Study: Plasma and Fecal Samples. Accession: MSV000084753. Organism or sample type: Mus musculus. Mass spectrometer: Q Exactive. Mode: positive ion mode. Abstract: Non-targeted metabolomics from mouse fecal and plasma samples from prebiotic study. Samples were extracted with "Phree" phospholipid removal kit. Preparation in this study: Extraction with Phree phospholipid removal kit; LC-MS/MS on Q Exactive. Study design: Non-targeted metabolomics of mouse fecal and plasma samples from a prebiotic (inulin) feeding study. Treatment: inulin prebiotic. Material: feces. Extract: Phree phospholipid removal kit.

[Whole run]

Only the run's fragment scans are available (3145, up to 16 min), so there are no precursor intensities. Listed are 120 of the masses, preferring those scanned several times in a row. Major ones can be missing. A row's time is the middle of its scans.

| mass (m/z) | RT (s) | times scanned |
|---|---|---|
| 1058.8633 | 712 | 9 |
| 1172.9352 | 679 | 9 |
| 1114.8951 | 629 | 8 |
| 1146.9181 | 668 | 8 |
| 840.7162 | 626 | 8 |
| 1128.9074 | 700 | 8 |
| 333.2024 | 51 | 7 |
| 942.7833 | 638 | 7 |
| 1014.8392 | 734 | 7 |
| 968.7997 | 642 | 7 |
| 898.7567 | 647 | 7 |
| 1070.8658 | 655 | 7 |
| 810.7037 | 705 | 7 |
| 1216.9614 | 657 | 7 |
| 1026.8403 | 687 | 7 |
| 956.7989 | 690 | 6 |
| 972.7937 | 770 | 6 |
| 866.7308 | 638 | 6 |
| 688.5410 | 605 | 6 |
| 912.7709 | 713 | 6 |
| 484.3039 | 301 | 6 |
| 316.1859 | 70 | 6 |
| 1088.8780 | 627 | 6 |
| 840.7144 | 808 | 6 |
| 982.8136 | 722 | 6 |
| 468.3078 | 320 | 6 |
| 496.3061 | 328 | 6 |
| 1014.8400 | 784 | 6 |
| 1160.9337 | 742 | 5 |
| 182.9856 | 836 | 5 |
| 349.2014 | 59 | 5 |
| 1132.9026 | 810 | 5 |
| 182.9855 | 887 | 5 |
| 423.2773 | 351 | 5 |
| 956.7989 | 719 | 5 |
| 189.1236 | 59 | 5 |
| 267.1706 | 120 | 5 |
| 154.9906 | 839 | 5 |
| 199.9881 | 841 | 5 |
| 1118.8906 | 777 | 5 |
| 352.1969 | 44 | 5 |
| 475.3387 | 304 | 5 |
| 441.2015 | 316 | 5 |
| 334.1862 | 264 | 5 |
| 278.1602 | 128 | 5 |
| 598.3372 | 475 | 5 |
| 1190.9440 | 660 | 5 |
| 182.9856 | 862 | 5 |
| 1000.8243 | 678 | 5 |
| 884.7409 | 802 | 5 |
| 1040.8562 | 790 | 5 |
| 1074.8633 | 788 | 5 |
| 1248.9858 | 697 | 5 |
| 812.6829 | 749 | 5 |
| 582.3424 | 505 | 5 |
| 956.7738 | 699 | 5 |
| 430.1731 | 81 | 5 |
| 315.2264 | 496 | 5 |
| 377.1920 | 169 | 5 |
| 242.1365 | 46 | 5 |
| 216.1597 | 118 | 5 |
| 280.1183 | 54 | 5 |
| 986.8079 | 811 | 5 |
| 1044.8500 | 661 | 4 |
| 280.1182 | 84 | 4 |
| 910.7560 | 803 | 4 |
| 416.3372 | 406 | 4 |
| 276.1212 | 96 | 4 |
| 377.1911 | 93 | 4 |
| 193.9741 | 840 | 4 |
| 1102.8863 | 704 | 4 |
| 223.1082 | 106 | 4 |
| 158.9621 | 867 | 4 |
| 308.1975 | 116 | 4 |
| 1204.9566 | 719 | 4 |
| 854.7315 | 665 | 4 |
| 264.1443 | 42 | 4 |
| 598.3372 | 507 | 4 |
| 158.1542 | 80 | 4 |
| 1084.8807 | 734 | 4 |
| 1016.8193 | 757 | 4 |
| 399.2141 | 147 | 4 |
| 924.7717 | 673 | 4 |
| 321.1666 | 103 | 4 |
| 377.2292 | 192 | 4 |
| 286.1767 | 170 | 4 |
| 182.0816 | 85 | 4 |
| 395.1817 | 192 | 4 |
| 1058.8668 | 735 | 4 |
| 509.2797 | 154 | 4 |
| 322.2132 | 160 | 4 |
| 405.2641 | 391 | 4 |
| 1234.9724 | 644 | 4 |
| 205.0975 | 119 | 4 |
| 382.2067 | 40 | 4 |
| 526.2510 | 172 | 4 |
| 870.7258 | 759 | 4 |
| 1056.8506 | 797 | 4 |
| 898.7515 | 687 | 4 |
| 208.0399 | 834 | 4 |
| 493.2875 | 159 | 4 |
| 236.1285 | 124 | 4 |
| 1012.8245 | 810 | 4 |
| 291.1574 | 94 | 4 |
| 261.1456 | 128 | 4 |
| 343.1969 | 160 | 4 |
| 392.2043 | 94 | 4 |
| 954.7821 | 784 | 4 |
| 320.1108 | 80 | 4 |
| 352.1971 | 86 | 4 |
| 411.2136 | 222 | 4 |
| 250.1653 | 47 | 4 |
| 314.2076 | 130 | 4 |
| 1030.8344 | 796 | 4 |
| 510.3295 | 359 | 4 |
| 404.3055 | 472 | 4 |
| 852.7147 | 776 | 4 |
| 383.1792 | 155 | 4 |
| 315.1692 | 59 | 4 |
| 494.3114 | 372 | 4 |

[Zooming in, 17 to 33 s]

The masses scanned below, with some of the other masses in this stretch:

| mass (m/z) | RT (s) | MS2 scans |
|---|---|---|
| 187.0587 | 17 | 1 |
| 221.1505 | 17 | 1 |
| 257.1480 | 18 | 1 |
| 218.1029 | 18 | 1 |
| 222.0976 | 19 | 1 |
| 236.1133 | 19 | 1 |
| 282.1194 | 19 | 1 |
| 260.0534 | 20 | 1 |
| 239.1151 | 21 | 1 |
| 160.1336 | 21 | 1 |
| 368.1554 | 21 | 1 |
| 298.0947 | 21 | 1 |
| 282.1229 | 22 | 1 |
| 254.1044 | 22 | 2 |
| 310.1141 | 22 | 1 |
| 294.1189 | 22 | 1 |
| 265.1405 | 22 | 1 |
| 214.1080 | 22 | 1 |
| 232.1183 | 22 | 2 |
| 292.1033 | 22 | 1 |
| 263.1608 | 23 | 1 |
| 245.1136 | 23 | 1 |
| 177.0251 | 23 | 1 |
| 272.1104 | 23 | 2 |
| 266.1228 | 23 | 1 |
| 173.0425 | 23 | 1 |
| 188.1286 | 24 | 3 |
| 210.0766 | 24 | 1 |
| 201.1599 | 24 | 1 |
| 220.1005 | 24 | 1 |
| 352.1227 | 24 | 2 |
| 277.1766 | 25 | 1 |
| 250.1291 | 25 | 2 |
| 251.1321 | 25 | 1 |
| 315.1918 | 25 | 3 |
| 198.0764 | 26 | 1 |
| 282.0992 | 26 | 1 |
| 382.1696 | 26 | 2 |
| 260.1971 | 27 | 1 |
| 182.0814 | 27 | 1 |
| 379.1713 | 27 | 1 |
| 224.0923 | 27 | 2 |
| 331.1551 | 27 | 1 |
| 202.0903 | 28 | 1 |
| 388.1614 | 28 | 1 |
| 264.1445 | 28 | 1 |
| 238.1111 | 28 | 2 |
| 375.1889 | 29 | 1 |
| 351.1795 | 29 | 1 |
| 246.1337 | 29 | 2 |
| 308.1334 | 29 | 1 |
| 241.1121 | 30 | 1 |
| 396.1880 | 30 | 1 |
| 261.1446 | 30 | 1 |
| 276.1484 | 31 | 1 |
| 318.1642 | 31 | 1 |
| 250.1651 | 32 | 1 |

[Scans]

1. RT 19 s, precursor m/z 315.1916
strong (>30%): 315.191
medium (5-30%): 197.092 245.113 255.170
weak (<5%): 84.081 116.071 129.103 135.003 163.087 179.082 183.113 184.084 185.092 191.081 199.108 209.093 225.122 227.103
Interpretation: Mass differences fit C2H4O2 to 255.170. By mass alone: 129.103 C6H13N2O+, 116.071 C5H10NO2+, 84.081 C5H10N+. Formula candidates: C15H27N2O5+, score 0.31. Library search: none.

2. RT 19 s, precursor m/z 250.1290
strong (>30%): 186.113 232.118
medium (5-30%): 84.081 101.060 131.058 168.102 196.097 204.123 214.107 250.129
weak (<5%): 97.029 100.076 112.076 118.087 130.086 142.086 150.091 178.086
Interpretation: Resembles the [M+H]+ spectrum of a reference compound (CC(C)CC(NC(C=O)C(O)C(O)C(O)CO)C(=O)O, m/z 294.1547); the precursor differs by -C2H4O. Formula C10H19NO6, [M+H]+. The scaffold is a hypothesis.
Peak formulas, by exact mass: 84.081 C5H10N+; 97.029 C5H5O2+; 130.086 C6H12NO2+; 142.086 C7H12NO2+; 150.091 C9H12NO+; 168.102 C9H14NO2+; 186.113 C9H16NO3+; 196.097 C10H14NO3+; 204.123 C9H18NO4+; 214.107 C10H16NO4+; 232.118 C10H18NO5+; 250.129 C10H20NO6+ (precursor)

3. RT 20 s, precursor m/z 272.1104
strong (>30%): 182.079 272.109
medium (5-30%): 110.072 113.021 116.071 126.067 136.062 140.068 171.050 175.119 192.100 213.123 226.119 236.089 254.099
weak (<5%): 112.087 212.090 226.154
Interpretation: Elutes with scan 2, and the two masses fit one molecule, C10H19NO6, as [M+H]+ there and [M+Na]+ here. From this scan alone: Mass differences fit H2O to 254.099, 2 H2O to 236.089, C5H8O4 to 140.068. By mass alone: 136.062 C5H6N5+, 116.071 C5H10NO2+. No formula scored well. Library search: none.

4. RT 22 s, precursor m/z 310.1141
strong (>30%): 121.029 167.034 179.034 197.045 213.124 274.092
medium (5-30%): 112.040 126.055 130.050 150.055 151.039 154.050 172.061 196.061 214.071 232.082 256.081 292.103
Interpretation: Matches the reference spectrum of N-acetylneuraminate. Formula C11H19NO9, ion [M+H]+, structure CC(O)=NC1C(O)CC(O)(C(=O)O)OC1C(O)C(O)CO. The isomer Aceneuramic acid (CC(=O)NC(C(O)CC(=O)C(=O)O)C(O)C(O)C(O)CO) fits about as well.
Peak formulas, by exact mass: 112.040 C5H6NO2+; 121.029 C7H5O2+; 126.055 C6H8NO2+; 130.050 C5H8NO3+; 150.055 C8H8NO2+; 151.039 C8H7O3+; 154.050 C7H8NO3+; 167.034 C8H7O4+; 172.061 C7H10NO4+; 179.034 C9H7O4+; 196.061 C9H10NO4+; 197.045 C9H9O5+; 214.071 C9H12NO5+; 232.082 C9H14NO6+; 256.081 C11H14NO6+; 274.092 C11H16NO7+; 292.103 C11H18NO8+

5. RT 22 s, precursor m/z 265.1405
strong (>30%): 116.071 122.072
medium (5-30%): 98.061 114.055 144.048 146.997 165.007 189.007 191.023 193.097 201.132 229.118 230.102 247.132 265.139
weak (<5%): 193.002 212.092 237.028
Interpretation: By mass alone: 122.072 C6H8N3+, 116.071 C5H10NO2+, 114.055 C5H8NO2+, 98.061 C5H8NO+. No formula scored well. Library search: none.

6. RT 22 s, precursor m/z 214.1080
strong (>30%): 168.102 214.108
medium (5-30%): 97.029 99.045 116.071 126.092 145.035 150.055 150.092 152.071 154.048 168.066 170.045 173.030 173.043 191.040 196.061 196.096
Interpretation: Likely formula C10H15NO4 ([M+H]+, ion C10H16NO4+). Confidence 0.93. Likely class: Carboxylic acids and derivatives.
Peak formulas, by exact mass: 97.029 C5H5O2+; 99.045 C5H7O2+; 116.071 C5H10NO2+; 126.092 C7H12NO+; 150.055 C8H8NO2+; 150.092 C9H12NO+; 152.071 C8H10NO2+; 168.066 C8H10NO3+; 168.102 C9H14NO2+; 170.045 C7H8NO4+; 196.096 C10H14NO3+; 214.108 C10H16NO4+ (precursor)

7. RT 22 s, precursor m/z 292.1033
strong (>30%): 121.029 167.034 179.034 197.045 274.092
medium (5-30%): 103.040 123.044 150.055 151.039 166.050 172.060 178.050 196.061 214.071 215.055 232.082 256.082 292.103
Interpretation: Comes out with scan 4, and the two masses fit one molecule, C11H19NO9, as [M+H]+ there and [M+H-H2O]+ here. That would make the ion C11H18NO8+.
Peak formulas, by exact mass: 103.040 C4H7O3+; 121.029 C7H5O2+; 123.044 C7H7O2+; 150.055 C8H8NO2+; 151.039 C8H7O3+; 166.050 C8H8NO3+; 167.034 C8H7O4+; 172.060 C7H10NO4+; 178.050 C9H8NO3+; 179.034 C9H7O4+; 196.061 C9H10NO4+; 197.045 C9H9O5+; 214.071 C9H12NO5+; 215.055 C9H11O6+; 232.082 C9H14NO6+; 256.082 C11H14NO6+; 274.092 C11H16NO7+; 292.103 C11H18NO8+ (precursor)

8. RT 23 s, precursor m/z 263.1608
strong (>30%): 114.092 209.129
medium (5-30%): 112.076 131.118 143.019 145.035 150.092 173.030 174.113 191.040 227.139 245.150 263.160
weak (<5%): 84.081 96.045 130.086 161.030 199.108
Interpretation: Likely formula C11H22N2O5 ([M+H]+, ion C11H23N2O5+). Confidence 0.84.
Peak formulas, by exact mass: 84.081 C5H10N+; 96.045 C5H6NO+; 112.076 C6H10NO+; 114.092 C6H12NO+; 131.118 C6H15N2O+; 150.092 C9H12NO+; 174.113 C8H16NO3+; 209.129 C11H17N2O2+; 227.139 C11H19N2O3+; 245.150 C11H21N2O4+; 263.160 C11H23N2O5+ (precursor)
Ranked candidates for C11H22N2O5 [M+H]+: CC(=O)NCCCCNCC(=O)C(O)C(O)CO (in silico): 0.14; not listed: 0.86

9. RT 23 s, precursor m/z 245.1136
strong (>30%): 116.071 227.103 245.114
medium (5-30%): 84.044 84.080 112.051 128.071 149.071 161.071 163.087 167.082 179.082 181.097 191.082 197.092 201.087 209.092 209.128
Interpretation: Ion formula C10H17N2O5+; adduct and structure open. Confidence 0.99.
Peak formulas, by exact mass: 84.044 C4H6NO+; 84.080 C5H10N+; 116.071 C5H10NO2+; 128.071 C6H10NO2+; 149.071 C8H9N2O+; 161.071 C9H9N2O+; 163.087 C9H11N2O+; 167.082 C8H11N2O2+; 179.082 C9H11N2O2+; 181.097 C9H13N2O2+; 191.082 C10H11N2O2+; 197.092 C9H13N2O3+; 201.087 C8H13N2O4+; 209.092 C10H13N2O3+; 227.103 C10H15N2O4+; 245.114 C10H17N2O5+ (precursor)

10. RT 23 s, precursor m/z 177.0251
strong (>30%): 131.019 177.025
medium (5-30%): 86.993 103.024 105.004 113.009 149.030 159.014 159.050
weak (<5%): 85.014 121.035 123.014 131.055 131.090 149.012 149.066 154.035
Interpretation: Mass differences fit H2O to 159.014, CO to 149.030, CH2O2 to 131.019, CH2O2 + H2O to 113.009. No formula scored well. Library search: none.

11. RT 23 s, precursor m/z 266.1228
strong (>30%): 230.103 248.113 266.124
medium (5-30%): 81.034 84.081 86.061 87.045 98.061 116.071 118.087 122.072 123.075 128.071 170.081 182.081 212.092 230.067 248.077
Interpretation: Likely formula C10H19NO7 ([M+H]+, ion C10H20NO7+). Confidence 0.97.
Peak formulas, by exact mass: 81.034 C5H5O+; 84.081 C5H10N+; 86.061 C4H8NO+; 87.045 C4H7O2+; 98.061 C5H8NO+; 116.071 C5H10NO2+; 118.087 C5H12NO2+; 128.071 C6H10NO2+; 170.081 C8H12NO3+; 182.081 C9H12NO3+; 212.092 C10H14NO4+; 230.103 C10H16NO5+; 248.113 C10H18NO6+; 266.124 C10H20NO7+ (precursor)
Ranked candidates for C10H19NO7 [M+H]+: 1-[(3-carboxypropyl)amino]-1-deoxy-fructofuranose, O=C(O)CCCNCC1(O)OC(CO)C(O)C1O: 0.15; O=CC(NCCCC(=O)O)C(O)C(O)C(O)CO (in silico): 0.10; CCC(NC(C=O)C(O)C(O)C(O)CO)C(=O)O: 0.06; O=C(O)CCCNC1C(O)OC(CO)C(O)C1O: 0.05; O=C(O)CCCNCC(=O)C(O)C(O)C(O)CO: 0.04; not listed: 0.60

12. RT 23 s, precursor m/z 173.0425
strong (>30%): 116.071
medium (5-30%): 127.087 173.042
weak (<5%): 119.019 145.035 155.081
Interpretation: No formula scored well. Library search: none.

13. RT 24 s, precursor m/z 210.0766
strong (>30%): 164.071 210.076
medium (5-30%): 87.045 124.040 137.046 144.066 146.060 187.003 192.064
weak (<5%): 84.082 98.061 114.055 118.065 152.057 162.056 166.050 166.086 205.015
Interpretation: Ion formula C10H12NO4+; adduct and structure open. Confidence 1.00.
Peak formulas, by exact mass: 87.045 C4H7O2+; 124.040 C6H6NO2+; 144.066 C6H10NO3+; 146.060 C9H8NO+; 164.071 C9H10NO2+; 210.076 C10H12NO4+ (precursor)

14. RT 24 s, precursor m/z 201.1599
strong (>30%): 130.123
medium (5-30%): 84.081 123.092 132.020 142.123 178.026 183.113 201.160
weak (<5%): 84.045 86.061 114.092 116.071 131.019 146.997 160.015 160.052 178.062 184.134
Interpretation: Likely formula C10H20N2O2 ([M+H]+, ion C10H21N2O2+). Confidence 0.83.
Peak formulas, by exact mass: 84.045 C4H6NO+; 84.081 C5H10N+; 86.061 C4H8NO+; 114.092 C6H12NO+; 123.092 C7H11N2+; 130.123 C7H16NO+; 142.123 C8H16NO+; 184.134 C10H18NO2+; 201.160 C10H21N2O2+ (precursor)

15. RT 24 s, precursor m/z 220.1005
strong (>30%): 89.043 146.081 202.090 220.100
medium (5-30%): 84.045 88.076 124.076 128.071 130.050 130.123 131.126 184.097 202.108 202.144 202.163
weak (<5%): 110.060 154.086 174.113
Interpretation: Ion formula C9H18NO3S+; adduct and structure open. Confidence 0.98.
Peak formulas, by exact mass: 84.045 C4H6NO+; 88.076 C4H10NO+; 89.043 C4H9S+; 110.060 C6H8NO+; 124.076 C7H10NO+; 128.071 C6H10NO2+; 130.050 C5H8NO3+; 130.123 C7H16NO+; 146.081 C6H12NO3+; 154.086 C8H12NO2+; 174.113 C8H16NO3+; 184.097 C9H14NO3+; 202.090 C9H16NO2S+; 220.100 C9H18NO3S+ (precursor)

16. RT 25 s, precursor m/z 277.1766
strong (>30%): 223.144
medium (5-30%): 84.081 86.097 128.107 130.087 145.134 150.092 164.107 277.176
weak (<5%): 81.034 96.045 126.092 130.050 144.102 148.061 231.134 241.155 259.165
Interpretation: Likely formula C12H24N2O5 ([M+H]+, ion C12H25N2O5+). Confidence 0.97.
Peak formulas, by exact mass: 84.081 C5H10N+; 86.097 C5H12N+; 128.107 C7H14NO+; 130.087 C6H12NO2+; 145.134 C7H17N2O+; 150.092 C9H12NO+; 164.107 C10H14NO+; 223.144 C12H19N2O2+; 241.155 C12H21N2O3+; 277.176 C12H25N2O5+ (precursor)
Ranked candidates for C12H24N2O5 [M+H]+: CC(=O)NCCCCCNCC(=O)C(O)C(O)CO (in silico): 0.15; CC(=O)NCCCCCNCC1(O)OCC(O)C1O (in silico): 0.05; not listed: 0.80

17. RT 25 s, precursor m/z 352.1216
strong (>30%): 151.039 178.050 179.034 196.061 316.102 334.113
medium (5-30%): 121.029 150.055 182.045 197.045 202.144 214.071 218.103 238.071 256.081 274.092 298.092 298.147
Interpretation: [M+H]+ of C13H21NO10; a weak lead is N-Acetyl-9-O-acetylneuraminic acid, CC(=O)NC1C(O)CC(O)(C(=O)O)OC1C(O)C(O)COC(C)=O or something close to it. Confidence 0.51.
Peak formulas, by exact mass: 121.029 C7H5O2+; 150.055 C8H8NO2+; 151.039 C8H7O3+; 178.050 C9H8NO3+; 179.034 C9H7O4+; 182.045 C8H8NO4+; 202.144 C10H20NO3+; 214.071 C9H12NO5+; 218.103 C9H16NO5+; 238.071 C11H12NO5+; 256.081 C11H14NO6+; 274.092 C11H16NO7+; 298.092 C13H16NO7+; 316.102 C13H18NO8+; 334.113 C13H20NO9+
Ranked candidates for C13H21NO10 [M+H]+: N-Acetyl-9-O-acetylneuraminic acid, CC(=O)NC1C(O)CC(O)(C(=O)O)OC1C(O)C(O)COC(C)=O: 0.38; 7-O-Acetyl-N-acetylneuraminic acid, CC(=O)NC1C(O)CC(O)(C(=O)O)OC1C(OC(C)=O)C(O)CO: 0.07; CC(=O)OCC(O)C(O)C1OC(O)(C(=O)O)CC(O)(C(C)=O)C1N: 0.04; CC(=O)NC1C(OC(C)=O)CC(O)(C(=O)O)OC1C(O)C(O)CO: 0.04; not listed: 0.47

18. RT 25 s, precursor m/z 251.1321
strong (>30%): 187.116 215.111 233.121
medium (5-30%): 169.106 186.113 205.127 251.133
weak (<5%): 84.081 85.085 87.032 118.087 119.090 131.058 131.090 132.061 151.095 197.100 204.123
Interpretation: Tentative composition C10H20NO6+. What was isolated is the M+1 isotope of that ion.

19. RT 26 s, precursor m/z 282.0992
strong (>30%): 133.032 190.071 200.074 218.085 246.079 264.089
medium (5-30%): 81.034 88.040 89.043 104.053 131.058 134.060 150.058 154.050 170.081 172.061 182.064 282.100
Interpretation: Tentative composition C13H16NO6+.

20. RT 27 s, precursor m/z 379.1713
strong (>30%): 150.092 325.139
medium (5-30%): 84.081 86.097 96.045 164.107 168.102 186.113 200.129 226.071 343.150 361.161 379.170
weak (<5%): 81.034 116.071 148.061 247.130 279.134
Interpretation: Likely formula C15H26N2O9 ([M+H]+, ion C15H27N2O9+). Confidence 0.82.
Peak formulas, by exact mass: 84.081 C5H10N+; 86.097 C5H12N+; 96.045 C5H6NO+; 148.061 C5H10NO4+; 150.092 C9H12NO+; 164.107 C10H14NO+; 168.102 C9H14NO2+; 186.113 C9H16NO3+; 200.129 C10H18NO3+; 247.130 C10H19N2O5+; 279.134 C14H19N2O4+; 325.139 C15H21N2O6+; 343.150 C15H23N2O7+; 361.161 C15H25N2O8+; 379.170 C15H27N2O9+ (precursor)
Ranked candidates for C15H26N2O9 [M+H]+: CC(C)C(NCC1(O)OCC(O)C1O)C(=O)NC(CCC(=O)O)C(=O)O (in silico): 0.17; not listed: 0.83

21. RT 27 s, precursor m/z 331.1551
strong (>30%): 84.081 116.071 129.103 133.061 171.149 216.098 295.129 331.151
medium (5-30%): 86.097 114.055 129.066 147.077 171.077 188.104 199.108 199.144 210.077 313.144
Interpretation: Mass differences fit H2O to 313.144. By mass alone: 171.077 C7H11N2O3+, 147.077 C5H11N2O3+, 129.103 C6H13N2O+, 129.066 C5H9N2O2+, 116.071 C5H10NO2+, 114.055 C5H8NO2+, 86.097 C5H12N+, 84.081 C5H10N+. No formula scored well. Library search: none.

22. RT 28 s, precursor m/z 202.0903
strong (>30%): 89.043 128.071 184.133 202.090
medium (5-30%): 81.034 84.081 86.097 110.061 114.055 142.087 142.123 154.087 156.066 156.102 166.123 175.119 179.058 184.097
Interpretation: Tentative composition C9H16NO2S+. May be an in-source fragment. Confidence 0.51.
Peak formulas, by exact mass: 81.034 C5H5O+; 84.081 C5H10N+; 86.097 C5H12N+; 89.043 C4H9S+; 110.061 C6H8NO+; 114.055 C5H8NO2+; 128.071 C6H10NO2+; 142.087 C7H12NO2+; 142.123 C8H16NO+; 154.087 C8H12NO2+; 156.102 C8H14NO2+; 202.090 C9H16NO2S+ (precursor)

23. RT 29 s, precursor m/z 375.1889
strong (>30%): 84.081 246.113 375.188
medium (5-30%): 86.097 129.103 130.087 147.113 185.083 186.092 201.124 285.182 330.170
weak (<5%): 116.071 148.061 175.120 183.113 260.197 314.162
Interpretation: Tentative composition C15H27N4O7+. This scan alone may not settle the call. Confidence 0.73.
Peak formulas, by exact mass: 84.081 C5H10N+; 86.097 C5H12N+; 129.103 C6H13N2O+; 130.087 C6H12NO2+; 147.113 C6H15N2O2+; 183.113 C9H15N2O2+; 185.083 C10H9N4+; 186.092 C12H12NO+; 201.124 C9H17N2O3+; 246.113 C14H16NO3+; 285.182 C14H25N2O4+; 375.188 C15H27N4O7+ (precursor)

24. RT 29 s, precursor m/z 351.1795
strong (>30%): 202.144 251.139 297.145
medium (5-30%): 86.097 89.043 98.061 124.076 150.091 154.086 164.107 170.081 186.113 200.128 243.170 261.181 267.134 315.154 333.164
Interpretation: By mass alone: 124.076 C7H10NO+, 98.061 C5H8NO+, 86.097 C5H12N+. No formula scored well. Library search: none.

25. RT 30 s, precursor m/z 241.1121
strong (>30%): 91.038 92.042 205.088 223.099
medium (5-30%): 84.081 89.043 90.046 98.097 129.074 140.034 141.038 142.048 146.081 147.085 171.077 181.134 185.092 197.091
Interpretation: By mass alone: 98.097 C6H12N+, 84.081 C5H10N+. No formula scored well. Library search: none.

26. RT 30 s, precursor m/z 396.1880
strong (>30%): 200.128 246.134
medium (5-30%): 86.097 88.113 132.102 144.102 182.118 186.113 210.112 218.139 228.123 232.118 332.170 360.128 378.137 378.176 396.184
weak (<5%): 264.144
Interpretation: Likely formula C16H29NO10 ([M+H]+, ion C16H30NO10+). Confidence 0.77.
Peak formulas, by exact mass: 86.097 C5H12N+; 88.113 C5H14N+; 132.102 C6H14NO2+; 144.102 C7H14NO2+; 182.118 C10H16NO2+; 186.113 C9H16NO3+; 200.128 C10H18NO3+; 210.112 C11H16NO3+; 218.139 C10H20NO4+; 228.123 C11H18NO4+; 232.118 C10H18NO5+; 246.134 C11H20NO5+; 264.144 C11H22NO6+; 332.170 C15H26NO7+; 378.176 C16H28NO9+; 396.184 C16H30NO10+ (precursor)

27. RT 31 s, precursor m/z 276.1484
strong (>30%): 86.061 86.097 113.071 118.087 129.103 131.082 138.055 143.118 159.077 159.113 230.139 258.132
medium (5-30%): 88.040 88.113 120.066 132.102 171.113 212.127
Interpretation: By mass alone: 132.102 C6H14NO2+, 131.082 C5H11N2O2+, 129.103 C6H13N2O+, 118.087 C5H12NO2+, 113.071 C5H9N2O+, 88.113 C5H14N+, 88.040 C3H6NO2+, 86.097 C5H12N+, 86.061 C4H8NO+. No formula scored well. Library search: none.

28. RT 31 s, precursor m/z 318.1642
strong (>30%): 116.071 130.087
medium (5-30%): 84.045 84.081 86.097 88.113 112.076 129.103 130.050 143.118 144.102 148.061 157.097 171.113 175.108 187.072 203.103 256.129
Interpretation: [M+H]+ of C13H23N3O6; a weak lead is Thr-Thr-Pro, CC(O)C(N)C(=O)NC(C(=O)N1CCCC1C(=O)O)C(C)O or something close to it. Confidence 0.50. Likely class: Carboxylic acids and derivatives.
Peak formulas, by exact mass: 84.045 C4H6NO+; 84.081 C5H10N+; 86.097 C5H12N+; 88.113 C5H14N+; 112.076 C6H10NO+; 116.071 C5H10NO2+; 129.103 C6H13N2O+; 130.050 C5H8NO3+; 130.087 C6H12NO2+; 143.118 C7H15N2O+; 144.102 C7H14NO2+; 148.061 C5H10NO4+; 157.097 C7H13N2O2+; 171.113 C8H15N2O2+; 175.108 C7H15N2O3+; 187.072 C7H11N2O4+; 203.103 C8H15N2O4+; 256.129 C11H18N3O4+
Ranked candidates for C13H23N3O6 [M+H]+: Thr-Thr-Pro, CC(O)C(N)C(=O)NC(C(=O)N1CCCC1C(=O)O)C(C)O: 0.21; not listed: 0.79

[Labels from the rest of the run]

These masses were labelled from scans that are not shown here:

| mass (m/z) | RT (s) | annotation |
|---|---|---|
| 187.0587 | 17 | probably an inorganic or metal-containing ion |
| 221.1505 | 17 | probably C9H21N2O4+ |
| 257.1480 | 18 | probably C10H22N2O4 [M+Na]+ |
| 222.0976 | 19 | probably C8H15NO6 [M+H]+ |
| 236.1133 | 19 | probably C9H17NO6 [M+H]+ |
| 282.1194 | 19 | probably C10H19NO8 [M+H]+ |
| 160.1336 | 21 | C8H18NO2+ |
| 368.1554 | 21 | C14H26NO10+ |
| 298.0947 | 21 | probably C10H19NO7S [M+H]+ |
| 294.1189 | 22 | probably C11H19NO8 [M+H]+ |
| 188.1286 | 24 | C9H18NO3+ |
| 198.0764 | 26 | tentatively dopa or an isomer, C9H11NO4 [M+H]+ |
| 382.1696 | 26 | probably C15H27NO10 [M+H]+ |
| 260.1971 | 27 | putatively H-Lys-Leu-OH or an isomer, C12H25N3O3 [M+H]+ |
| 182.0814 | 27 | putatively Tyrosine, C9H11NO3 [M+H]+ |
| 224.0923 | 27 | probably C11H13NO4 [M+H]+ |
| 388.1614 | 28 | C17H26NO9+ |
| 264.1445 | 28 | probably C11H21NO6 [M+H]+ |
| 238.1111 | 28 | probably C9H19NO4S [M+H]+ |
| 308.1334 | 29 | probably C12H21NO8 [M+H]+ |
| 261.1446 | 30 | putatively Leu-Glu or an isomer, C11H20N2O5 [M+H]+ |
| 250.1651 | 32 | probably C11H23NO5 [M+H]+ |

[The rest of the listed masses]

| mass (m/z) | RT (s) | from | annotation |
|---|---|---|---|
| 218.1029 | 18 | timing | probably [M+H-H2O]+ of the molecule that gives 236.1133 (C9H17NO6) |
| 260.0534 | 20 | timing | probably [M+K]+ of the molecule that gives 222.0976 (C8H15NO6) |
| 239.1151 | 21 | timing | probably [M+K]+ of the molecule that gives 201.1599 (C10H20N2O2) |
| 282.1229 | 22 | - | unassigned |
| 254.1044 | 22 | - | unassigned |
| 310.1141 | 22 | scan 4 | putatively N-acetylneuraminate or an isomer, C11H19NO9 [M+H]+ |
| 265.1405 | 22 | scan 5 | unassigned |
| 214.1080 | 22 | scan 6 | probably C10H15NO4 [M+H]+ |
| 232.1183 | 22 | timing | probably [M+H-H2O]+ of the molecule that gives 250.1291 (C10H19NO6) |
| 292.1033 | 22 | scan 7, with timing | probably [M+H-H2O]+ of the molecule that gives 310.1141 (putatively N-acetylneuraminate or an isomer) |
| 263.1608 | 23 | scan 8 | probably C11H22N2O5 [M+H]+ |
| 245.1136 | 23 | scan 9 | C10H17N2O5+ |
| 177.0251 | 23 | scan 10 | unassigned |
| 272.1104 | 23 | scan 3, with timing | probably [M+Na]+ of the molecule that gives 250.1291 (C10H19NO6) |
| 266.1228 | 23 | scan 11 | probably C10H19NO7 [M+H]+ |
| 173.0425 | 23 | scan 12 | unassigned |
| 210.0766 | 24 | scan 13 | C10H12NO4+ |
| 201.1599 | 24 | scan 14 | probably C10H20N2O2 [M+H]+ |
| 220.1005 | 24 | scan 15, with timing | probably [M+H-H2O]+ of the molecule that gives 238.1111 (C9H19NO4S) |
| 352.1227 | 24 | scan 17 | tentatively N-Acetyl-9-O-acetylneuraminic acid or an isomer, C13H21NO10 [M+H]+ |
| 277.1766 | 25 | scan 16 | probably C12H24N2O5 [M+H]+ |
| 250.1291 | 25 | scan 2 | probably C10H19NO6 [M+H]+ |
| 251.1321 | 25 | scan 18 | perhaps an isotope peak of C10H20NO6+ |
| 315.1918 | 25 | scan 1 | unassigned |
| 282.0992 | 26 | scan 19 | tentatively C13H16NO6+ |
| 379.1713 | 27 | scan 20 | probably C15H26N2O9 [M+H]+ |
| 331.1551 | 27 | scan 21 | unassigned |
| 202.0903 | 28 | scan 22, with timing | probably [M+H-2H2O]+ of the molecule that gives 238.1111 (C9H19NO4S) |
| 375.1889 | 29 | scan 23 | tentatively C15H27N4O7+ |
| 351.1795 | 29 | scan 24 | unassigned |
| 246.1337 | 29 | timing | probably [M+H-H2O]+ of the molecule that gives 264.1445 (C11H21NO6) |
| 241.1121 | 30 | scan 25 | unassigned |
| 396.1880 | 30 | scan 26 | probably C16H29NO10 [M+H]+ |
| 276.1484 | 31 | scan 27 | unassigned |
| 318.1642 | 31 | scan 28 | tentatively Thr-Thr-Pro or an isomer, C13H23N3O6 [M+H]+ |

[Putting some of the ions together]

- At 19 s, 2 masses probably come from one molecule, C8H15NO6: 222.0976 [M+H]+ and 260.0534 [M+K]+.
- At 19 s, 2 masses probably come from one molecule, C9H17NO6: 236.1133 [M+H]+ and 218.1029 [M+H-H2O]+.
- At 22 s, 2 masses probably come from one molecule, putatively N-acetylneuraminate or an isomer (C11H19NO9): 310.1141 [M+H]+ and 292.1033 [M+H-H2O]+.
- At 24 s, 2 masses probably come from one molecule, C10H20N2O2: 201.1599 [M+H]+ and 239.1151 [M+K]+.
- At 25 s, 3 masses probably come from one molecule, C10H19NO6: 250.1291 [M+H]+, 272.1104 [M+Na]+ and 232.1183 [M+H-H2O]+.
- At 28 s, 2 masses probably come from one molecule, C11H21NO6: 264.1445 [M+H]+ and 246.1337 [M+H-H2O]+.
- At 28 s, 3 masses probably come from one molecule, C9H19NO4S: 238.1111 [M+H]+, 220.1005 [M+H-H2O]+ and 202.0903 [M+H-2H2O]+.